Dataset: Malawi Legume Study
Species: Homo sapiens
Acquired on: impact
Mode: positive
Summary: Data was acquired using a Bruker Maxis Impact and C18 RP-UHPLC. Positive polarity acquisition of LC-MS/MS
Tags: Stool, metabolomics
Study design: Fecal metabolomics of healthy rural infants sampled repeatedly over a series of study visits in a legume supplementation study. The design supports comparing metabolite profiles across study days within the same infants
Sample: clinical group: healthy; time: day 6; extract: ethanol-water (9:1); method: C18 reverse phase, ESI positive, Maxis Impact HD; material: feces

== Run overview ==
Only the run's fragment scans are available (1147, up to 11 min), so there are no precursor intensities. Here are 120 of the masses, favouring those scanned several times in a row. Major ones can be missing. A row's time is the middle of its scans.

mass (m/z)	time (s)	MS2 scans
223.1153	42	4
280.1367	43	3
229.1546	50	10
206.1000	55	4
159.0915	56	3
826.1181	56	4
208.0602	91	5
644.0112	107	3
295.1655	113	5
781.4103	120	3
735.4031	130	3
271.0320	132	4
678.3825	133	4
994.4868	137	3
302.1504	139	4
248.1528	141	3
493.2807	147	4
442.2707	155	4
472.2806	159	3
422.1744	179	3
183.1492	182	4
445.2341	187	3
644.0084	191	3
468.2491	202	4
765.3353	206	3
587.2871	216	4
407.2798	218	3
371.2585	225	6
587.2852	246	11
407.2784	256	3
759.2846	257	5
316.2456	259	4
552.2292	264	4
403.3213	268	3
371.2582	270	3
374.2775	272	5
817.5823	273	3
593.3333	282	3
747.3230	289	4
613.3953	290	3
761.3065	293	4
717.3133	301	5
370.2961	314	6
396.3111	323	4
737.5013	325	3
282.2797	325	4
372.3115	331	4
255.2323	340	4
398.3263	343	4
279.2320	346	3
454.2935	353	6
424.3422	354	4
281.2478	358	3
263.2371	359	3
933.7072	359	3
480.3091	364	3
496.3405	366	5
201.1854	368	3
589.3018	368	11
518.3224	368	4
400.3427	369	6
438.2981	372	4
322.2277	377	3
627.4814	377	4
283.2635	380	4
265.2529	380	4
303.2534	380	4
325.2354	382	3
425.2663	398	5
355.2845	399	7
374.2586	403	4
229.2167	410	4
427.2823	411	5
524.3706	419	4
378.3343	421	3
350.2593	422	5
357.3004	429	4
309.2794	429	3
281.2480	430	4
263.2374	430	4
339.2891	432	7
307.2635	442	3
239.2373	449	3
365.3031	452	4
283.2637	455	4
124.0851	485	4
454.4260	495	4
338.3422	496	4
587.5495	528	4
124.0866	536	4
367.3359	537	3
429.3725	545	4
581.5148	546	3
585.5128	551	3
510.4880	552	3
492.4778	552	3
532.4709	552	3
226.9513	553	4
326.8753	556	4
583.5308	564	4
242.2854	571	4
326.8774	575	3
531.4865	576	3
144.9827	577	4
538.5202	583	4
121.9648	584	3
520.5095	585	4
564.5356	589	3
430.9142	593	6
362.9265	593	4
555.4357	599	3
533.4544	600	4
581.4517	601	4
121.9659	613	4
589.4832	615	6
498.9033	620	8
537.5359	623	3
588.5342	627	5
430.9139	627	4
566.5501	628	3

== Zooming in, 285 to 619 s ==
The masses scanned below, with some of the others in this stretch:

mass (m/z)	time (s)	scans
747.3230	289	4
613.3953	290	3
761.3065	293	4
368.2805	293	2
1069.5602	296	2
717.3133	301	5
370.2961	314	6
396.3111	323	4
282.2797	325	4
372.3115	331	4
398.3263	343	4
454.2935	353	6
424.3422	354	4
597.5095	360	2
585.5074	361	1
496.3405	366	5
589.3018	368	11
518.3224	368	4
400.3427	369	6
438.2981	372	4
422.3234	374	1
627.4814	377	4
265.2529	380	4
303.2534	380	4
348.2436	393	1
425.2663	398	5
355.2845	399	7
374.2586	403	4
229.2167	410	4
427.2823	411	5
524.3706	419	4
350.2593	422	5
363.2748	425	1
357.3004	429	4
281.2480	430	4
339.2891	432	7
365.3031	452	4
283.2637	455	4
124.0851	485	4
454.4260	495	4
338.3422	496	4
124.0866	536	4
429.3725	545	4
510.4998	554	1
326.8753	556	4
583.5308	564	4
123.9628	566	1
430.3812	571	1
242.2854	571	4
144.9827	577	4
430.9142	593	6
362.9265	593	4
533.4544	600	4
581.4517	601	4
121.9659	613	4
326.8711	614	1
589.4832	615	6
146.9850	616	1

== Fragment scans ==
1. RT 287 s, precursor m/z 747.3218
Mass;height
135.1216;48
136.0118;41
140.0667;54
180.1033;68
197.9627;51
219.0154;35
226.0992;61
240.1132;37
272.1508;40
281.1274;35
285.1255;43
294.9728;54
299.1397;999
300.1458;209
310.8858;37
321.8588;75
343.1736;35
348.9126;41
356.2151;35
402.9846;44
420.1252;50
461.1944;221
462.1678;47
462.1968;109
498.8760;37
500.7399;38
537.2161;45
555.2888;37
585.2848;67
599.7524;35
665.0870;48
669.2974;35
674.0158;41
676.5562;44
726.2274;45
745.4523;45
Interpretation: Ion formula probably C39H47N4O11+. This scan alone may not settle the call. (p = 0.71).
Peak assignments: 462.1678 = C30H24NO4+; 299.1397 = C20H17N3+•; 285.1255 = C21H17O+
Candidates for C39H46N4O11 [M+H]+, with the chance of each: 0.25 C=CC1=C(C)C(=Cc2[nH]c(Cc3[nH]c(C=C4NC(=O)C(C)=C4C=C)c(C)c3CCC(=O)OCC3OC(O)C(O)C(O)C3O)c(CCC(=O)O)c2C)NC1=O; 0.13 C=CC1=C(C)C(=Cc2[nH]c(Cc3[nH]c(C=C4NC(=O)C(C)=C4C=C)c(C)c3CCC(=O)O)c(CCC(=O)OC3OC(CO)C(O)C(O)C3O)c2C)NC1=O; 0.62 not listed

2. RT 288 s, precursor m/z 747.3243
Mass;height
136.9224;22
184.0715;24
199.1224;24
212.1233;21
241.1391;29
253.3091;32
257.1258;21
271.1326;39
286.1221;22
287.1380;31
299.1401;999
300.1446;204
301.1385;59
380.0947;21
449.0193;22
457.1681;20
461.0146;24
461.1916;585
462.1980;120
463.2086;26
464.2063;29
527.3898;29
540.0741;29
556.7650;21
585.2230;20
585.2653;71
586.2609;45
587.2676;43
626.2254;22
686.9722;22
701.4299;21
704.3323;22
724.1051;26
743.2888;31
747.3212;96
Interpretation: Ion C39H47N4O11+, likely [M+H]+ of C39H46N4O11; structure open. (p = 0.74). Class: Tetrapyrroles and derivatives.
Peak assignments: 747.3212 = precursor; 587.2676 = C29H39N4O9+; 462.1980 = C23H30N2O8+•; 461.1916 = C23H29N2O8+; 301.1385 = C13H21N2O6+; 299.1401 = C20H17N3+•
Candidates for C39H46N4O11 [M+H]+, with the chance of each: 0.39 C=CC1=C(C)C(=Cc2[nH]c(Cc3[nH]c(C=C4NC(=O)C(C)=C4C=C)c(C)c3CCC(=O)OCC3OC(O)C(O)C(O)C3O)c(CCC(=O)O)c2C)NC1=O; 0.07 C=CC1=C(C)C(=Cc2[nH]c(Cc3[nH]c(C=C4NC(=O)C(C)=C4C=C)c(C)c3CCC(=O)O)c(CCC(=O)OC3OC(CO)C(O)C(O)C3O)c2C)NC1=O; 0.54 not listed

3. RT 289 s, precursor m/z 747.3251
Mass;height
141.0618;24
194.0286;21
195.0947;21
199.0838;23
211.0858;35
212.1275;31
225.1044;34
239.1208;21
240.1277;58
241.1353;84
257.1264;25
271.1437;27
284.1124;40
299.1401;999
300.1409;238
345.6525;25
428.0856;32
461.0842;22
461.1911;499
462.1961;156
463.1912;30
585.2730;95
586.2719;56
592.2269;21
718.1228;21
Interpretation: [M+H]+ of C39H46N4O11; a weak lead is C=CC1=C(C)C(=Cc2[nH]c(Cc3[nH]c(C=C4NC(=O)C(C)=C4C=C)c(C)c3CCC(=O)OCC3OC(O)C(O)C(O)C3O)c(CCC(=O)O)c2C)NC1=O or something close to it. (p = 0.52).
Peak assignments: 586.2719 = C30H40N3O9+; 461.1911 = C23H29N2O8+; 299.1401 = C20H17N3+•
Candidates for C39H46N4O11 [M+H]+, with the chance of each: 0.08 C=CC1=C(C)C(=Cc2[nH]c(Cc3[nH]c(C=C4NC(=O)C(C)=C4C=C)c(C)c3CCC(=O)OCC3OC(O)C(O)C(O)C3O)c(CCC(=O)O)c2C)NC1=O; 0.08 C=CC1=C(C)C(=Cc2[nH]c(Cc3[nH]c(C=C4NC(=O)C(C)=C4C=C)c(C)c3CCC(=O)O)c(CCC(=O)OC3OC(CO)C(O)C(O)C3O)c2C)NC1=O; 0.03 C=CC1=C(C)C(=Cc2[nH]c(Cc3[nH]c(C=C4NC(=O)C(C)=C4C=C)c(C)c3CCC(=O)O)c(CCC(=O)OC3C(O)OC(CO)C(O)C3O)c2C)NC1=O (in silico); 0.81 not listed

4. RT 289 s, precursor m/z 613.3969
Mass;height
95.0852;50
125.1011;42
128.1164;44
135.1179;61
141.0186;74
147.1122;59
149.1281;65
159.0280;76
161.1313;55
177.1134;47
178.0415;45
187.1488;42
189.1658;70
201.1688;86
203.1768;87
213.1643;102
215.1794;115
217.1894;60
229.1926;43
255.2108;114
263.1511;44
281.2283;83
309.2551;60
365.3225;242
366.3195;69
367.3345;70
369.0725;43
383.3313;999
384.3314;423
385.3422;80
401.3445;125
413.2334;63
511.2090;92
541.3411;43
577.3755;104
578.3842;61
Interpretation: Composition C33H57O10+; not identified further. This scan alone may not settle the call.

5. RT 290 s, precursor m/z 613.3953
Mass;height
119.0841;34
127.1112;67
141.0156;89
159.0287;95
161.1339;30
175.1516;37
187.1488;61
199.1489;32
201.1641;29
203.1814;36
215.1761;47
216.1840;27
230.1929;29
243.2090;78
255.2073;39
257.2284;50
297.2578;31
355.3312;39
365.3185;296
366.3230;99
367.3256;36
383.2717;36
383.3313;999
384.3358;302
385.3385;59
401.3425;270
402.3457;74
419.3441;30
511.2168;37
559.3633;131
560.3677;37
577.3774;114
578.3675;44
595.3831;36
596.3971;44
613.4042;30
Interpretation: Ion formula probably C33H57O10+. This scan alone may not settle the call.

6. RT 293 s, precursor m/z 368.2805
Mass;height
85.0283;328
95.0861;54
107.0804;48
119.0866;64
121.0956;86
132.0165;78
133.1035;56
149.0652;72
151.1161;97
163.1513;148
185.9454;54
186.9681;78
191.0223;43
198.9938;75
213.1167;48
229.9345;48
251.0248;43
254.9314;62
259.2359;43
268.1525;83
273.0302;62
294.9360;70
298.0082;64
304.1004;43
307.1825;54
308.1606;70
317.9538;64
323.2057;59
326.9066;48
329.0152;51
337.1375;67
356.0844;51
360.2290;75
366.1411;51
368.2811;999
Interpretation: By mass alone: 107.0804 C3H11N2O2+, 85.0283 C4H5O2+. No confident formula. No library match.

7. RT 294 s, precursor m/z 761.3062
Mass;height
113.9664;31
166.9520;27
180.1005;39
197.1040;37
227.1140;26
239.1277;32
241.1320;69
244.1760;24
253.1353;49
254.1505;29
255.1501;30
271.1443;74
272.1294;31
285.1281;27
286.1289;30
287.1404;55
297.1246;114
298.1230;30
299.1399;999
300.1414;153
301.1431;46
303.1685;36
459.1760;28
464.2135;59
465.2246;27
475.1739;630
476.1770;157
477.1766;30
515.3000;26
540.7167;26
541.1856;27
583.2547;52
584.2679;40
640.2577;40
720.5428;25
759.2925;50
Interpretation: [M+H]+ of C39H44N4O12; a weak lead is Bilirubin glucuronide, C=CC1=C(C)C(=Cc2[nH]c(Cc3[nH]c(C=C4NC(=O)C(C)=C4C=C)c(C)c3CCC(=O)O)c(CCC(=O)OC3OC(C(=O)O)C(O)C(O)C3O)c2C)NC1=O or something close to it. (p = 0.52).
Peak assignments: 299.1399 = C20H17N3+•; 297.1246 = C20H15N3+•; 241.1320 = C15H17N2O+
Candidates for C39H44N4O12 [M+H]+, with the chance of each: 0.23 Bilirubin glucuronide, C=CC1=C(C)C(=Cc2[nH]c(Cc3[nH]c(C=C4NC(=O)C(C)=C4C=C)c(C)c3CCC(=O)O)c(CCC(=O)OC3OC(C(=O)O)C(O)C(O)C3O)c2C)NC1=O; 0.21 mono(glucosyluronic acid)bilirubin, C=CC1=C(C)C(=Cc2[nH]c(Cc3[nH]c(C=C4NC(=O)C(C)=C4C=C)c(C)c3CCC(=O)OC3OC(C(=O)O)C(O)C(O)C3O)c(CCC(=O)O)c2C)NC1=O; 0.03 C=CC1=C(C)C(=Cc2[nH]c(Cc3[nH]c(C=C4NC(=O)C(C)=C4C=C)c(C)c3CCC(=O)O)c(CCC(=O)OC3C(O)C(O)OC(C(=O)O)C3O)c2C)NC1=O; 0.03 C=CC1=C(C)C(=Cc2[nH]c(Cc3[nH]c(C=C4NC(=O)C(C)=C4C=C)c(C)c3CCC(=O)O)c(CCC(=O)OC3C(O)OC(C(=O)O)C(O)C3O)c2C)NC1=O; 0.50 not listed

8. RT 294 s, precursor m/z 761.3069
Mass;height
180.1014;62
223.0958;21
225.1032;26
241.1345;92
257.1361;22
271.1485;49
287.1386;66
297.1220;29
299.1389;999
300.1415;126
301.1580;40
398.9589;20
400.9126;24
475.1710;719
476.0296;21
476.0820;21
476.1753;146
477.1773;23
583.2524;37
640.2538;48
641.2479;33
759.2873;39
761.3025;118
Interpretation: Ion formula probably C39H45N4O12+. (p = 0.69).
Peak assignments: 761.3025 = precursor; 640.2538 = C37H38NO9+; 475.1710 = C23H27N2O9+; 299.1389 = C17H19N2O3+; 287.1386 = C16H19N2O3+; 271.1485 = C9H23N2O7+; 180.1014 = C10H14NO2+

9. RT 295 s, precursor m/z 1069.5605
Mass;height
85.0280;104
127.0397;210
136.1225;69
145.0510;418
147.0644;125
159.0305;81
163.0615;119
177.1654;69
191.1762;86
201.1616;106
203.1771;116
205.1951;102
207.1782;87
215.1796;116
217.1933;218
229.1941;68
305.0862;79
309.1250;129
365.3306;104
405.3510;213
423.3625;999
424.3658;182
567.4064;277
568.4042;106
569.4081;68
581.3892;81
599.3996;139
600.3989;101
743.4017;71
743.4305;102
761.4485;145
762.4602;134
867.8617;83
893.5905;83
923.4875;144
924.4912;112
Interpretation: Composition C54H85O21+; not identified further.

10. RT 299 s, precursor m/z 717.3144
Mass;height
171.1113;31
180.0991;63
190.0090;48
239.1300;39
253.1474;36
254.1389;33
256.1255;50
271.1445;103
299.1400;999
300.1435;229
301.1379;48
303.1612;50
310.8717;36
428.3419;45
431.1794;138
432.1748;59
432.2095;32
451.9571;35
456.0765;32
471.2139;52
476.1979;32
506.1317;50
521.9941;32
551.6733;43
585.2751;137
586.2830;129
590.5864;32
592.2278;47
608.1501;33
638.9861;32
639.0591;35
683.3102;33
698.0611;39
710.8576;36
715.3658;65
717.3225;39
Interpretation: Ion formula probably C38H45N4O10+. This scan alone may not settle the call. (p = 0.72).
Peak assignments: 592.2278 = C31H34N3O9+; 471.2139 = C30H31O5+; 432.1748 = C21H26N3O7+; 431.1794 = C22H27N2O7+; 301.1379 = C13H21N2O6+; 299.1400 = C20H17N3+•; 190.0090 = C4H4N3O6+
Candidates for C38H44N4O10 [M+H]+, with the chance of each: 0.25 C=CC1=C(C)C(=Cc2[nH]c(Cc3[nH]c(C=C4NC(=O)C(C)=C4C=C)c(C)c3CCC(=O)O)c(CCC(=O)OC3OCC(O)C(O)C3O)c2C)NC1=O; 0.75 not listed

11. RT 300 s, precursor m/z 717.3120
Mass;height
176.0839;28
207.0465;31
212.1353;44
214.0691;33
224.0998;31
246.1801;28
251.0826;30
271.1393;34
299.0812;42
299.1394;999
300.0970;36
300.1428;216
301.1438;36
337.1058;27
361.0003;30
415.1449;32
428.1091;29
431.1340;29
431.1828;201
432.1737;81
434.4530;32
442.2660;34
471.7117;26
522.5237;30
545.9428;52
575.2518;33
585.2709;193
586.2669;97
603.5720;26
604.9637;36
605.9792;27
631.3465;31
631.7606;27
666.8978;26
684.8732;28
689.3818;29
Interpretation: Ion formula probably C38H45N4O10+. This scan alone may not settle the call. (p = 0.70).
Peak assignments: 586.2669 = C37H36N3O4+; 432.1737 = C21H26N3O7+; 431.1828 = C27H27O5+; 299.1394 = C20H17N3+•
Candidates for C38H44N4O10 [M+H]+, with the chance of each: 0.25 C=CC1=C(C)C(=Cc2[nH]c(Cc3[nH]c(C=C4NC(=O)C(C)=C4C=C)c(C)c3CCC(=O)O)c(CCC(=O)OC3OCC(O)C(O)C3O)c2C)NC1=O; 0.75 not listed

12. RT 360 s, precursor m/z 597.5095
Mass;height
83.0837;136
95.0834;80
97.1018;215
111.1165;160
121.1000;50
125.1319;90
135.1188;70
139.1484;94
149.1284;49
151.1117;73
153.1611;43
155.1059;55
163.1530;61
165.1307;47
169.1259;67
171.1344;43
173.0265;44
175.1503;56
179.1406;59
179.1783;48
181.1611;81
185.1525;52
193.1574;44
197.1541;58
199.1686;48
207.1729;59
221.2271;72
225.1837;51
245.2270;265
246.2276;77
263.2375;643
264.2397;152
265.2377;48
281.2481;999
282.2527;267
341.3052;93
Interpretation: Composition C36H69O6+; not identified further. This scan alone may not settle the call.

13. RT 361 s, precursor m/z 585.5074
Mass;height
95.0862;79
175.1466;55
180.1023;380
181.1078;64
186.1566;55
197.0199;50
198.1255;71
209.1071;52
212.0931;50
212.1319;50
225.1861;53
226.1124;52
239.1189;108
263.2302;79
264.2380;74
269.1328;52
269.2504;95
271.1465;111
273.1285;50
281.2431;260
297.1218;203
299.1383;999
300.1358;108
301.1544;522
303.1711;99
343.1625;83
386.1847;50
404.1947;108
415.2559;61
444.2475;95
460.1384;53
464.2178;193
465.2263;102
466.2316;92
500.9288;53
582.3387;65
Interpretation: Ion formula probably C35H69O6+. This scan alone may not settle the call. Some main peaks are unassigned, so the spectrum may be mixed.

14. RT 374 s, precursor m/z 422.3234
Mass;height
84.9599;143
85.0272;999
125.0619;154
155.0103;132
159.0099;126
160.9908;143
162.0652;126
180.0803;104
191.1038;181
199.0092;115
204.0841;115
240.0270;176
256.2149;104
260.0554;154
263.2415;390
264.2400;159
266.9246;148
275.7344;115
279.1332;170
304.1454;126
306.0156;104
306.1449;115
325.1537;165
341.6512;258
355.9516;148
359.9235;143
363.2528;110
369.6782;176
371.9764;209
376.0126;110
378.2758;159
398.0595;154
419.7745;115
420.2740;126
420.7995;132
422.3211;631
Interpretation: Composition C23H45NNaO4+; not identified further. This ion alone may not settle the call. Some main peaks are unassigned, so the spectrum may be mixed.

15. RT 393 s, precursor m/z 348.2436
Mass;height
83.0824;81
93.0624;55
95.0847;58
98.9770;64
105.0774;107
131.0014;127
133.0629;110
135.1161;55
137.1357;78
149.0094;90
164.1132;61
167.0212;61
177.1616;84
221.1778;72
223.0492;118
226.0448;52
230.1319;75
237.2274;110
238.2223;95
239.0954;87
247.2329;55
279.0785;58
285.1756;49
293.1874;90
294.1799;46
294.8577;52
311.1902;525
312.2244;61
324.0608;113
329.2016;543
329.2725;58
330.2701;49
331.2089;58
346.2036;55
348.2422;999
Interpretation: By mass alone: 135.1161 C10H15+, 95.0847 C7H11+. No confident formula. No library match.

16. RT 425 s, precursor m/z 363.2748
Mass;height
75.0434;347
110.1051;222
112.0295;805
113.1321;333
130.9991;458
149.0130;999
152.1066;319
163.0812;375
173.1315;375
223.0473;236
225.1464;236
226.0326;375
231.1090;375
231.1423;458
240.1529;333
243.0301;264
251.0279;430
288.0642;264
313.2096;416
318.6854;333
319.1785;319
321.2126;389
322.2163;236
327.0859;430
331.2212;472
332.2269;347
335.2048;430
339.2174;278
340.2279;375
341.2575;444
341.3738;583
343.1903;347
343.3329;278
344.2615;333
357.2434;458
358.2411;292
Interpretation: By mass alone: 173.1315 C13H17+, 152.1066 C9H14NO+, 113.1321 C8H17+, 75.0434 C3H7O2+. No confident formula. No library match.

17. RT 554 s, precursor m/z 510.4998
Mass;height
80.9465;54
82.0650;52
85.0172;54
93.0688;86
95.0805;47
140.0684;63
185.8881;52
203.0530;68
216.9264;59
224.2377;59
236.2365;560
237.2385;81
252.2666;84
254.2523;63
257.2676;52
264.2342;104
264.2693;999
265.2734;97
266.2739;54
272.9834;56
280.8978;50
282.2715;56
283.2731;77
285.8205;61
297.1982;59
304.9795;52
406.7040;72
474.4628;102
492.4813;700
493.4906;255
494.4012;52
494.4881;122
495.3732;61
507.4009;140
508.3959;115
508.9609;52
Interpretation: By mass alone: 93.0688 C7H9+, 82.0650 C5H8N+. No confident formula. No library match.

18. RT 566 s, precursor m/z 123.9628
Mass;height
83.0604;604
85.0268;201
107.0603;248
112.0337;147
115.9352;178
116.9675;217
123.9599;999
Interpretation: No confident formula. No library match.

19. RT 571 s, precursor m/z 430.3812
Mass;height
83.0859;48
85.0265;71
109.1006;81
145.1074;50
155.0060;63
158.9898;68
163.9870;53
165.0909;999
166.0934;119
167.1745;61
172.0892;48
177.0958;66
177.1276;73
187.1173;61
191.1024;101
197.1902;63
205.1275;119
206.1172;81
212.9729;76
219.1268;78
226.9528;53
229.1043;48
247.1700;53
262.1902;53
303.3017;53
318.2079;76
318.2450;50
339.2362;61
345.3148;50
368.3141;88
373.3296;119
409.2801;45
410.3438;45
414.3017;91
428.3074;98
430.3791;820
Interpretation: By mass alone: 165.0909 C10H13O2+, 145.1074 C5H13N4O+, 109.1006 C8H13+. No confident formula. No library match.

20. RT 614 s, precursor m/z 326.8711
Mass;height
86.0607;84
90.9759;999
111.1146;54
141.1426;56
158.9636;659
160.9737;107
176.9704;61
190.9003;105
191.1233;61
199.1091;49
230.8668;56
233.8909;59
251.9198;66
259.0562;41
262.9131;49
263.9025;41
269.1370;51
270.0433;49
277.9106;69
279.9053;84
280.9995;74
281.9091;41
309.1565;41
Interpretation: Reads as inorganic or metal-containing ion. (p = 0.80)

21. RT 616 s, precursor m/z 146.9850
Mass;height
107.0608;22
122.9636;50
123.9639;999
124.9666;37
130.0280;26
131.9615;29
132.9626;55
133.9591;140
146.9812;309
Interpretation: Reads as inorganic or metal-containing ion. (p = 0.80)

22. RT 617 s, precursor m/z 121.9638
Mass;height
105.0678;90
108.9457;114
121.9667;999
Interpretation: Reads as inorganic or metal-containing ion. This scan alone may not settle the call. (p = 0.62)

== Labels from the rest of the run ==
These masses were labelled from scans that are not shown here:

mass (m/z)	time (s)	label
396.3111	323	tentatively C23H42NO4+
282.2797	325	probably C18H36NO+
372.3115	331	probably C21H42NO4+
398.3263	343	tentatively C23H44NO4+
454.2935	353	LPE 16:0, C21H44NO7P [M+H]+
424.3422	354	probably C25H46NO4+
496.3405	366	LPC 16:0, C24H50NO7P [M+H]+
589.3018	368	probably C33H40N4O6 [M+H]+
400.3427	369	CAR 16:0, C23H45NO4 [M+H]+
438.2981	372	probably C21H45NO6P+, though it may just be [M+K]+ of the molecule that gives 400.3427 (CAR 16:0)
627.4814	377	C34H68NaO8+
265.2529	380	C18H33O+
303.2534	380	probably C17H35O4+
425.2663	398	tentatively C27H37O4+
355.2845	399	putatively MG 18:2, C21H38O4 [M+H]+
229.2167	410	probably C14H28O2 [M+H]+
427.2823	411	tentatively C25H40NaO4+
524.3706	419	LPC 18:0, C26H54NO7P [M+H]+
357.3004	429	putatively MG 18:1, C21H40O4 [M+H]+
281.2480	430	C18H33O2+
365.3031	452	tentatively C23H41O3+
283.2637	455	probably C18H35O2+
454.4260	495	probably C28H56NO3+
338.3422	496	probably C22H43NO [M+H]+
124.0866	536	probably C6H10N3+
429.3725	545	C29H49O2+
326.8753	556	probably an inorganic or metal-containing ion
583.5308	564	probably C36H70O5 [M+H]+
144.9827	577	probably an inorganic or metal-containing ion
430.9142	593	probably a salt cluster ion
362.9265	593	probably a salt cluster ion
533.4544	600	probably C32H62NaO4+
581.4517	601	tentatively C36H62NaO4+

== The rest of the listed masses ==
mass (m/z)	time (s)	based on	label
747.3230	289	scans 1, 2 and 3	tentatively C=CC1=C(C)C(=Cc2[nH]c(Cc3[nH]c(C=C4NC(=O)C(C)=C4C=C)c(C)c3CCC(=O)OCC3OC(O)C(O)C(O)C3O)c(CCC(=O)O)c2C)NC1=O or an isomer, C39H46N4O11 [M+H]+
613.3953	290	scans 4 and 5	probably C33H57O10+
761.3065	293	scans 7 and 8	tentatively Bilirubin glucuronide or an isomer, C39H44N4O12 [M+H]+
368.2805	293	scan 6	not assigned
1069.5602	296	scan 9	probably C54H85O21+
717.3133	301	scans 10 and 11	tentatively C38H45N4O10+
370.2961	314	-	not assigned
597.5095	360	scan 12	probably C36H69O6+
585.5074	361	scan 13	tentatively C35H69O6+ (the spectrum may be mixed)
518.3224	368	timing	probably [M+Na]+ of the molecule that gives 496.3405 (LPC 16:0)
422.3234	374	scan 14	probably C23H45NNaO4+ (the spectrum may be mixed)
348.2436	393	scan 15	not assigned
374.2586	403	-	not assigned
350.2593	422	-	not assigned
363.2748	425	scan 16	not assigned
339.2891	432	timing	probably [M+H-H2O]+ of the molecule that gives 357.3004 (putatively MG 18:1)
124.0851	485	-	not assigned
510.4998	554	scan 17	not assigned
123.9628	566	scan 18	not assigned
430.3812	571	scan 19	not assigned
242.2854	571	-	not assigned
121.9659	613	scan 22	probably an inorganic or metal-containing ion
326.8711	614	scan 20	probably an inorganic or metal-containing ion
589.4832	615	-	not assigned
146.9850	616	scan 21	probably an inorganic or metal-containing ion

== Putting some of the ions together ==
- At 366 s, 2 masses probably come from one molecule, LPC 16:0 (C24H50NO7P): 496.3405 [M+H]+ and 518.3224 [M+Na]+.
- At 429 s, 2 masses probably come from one molecule, putatively MG 18:1 (C21H40O4): 357.3004 [M+H]+ and 339.2891 [M+H-H2O]+.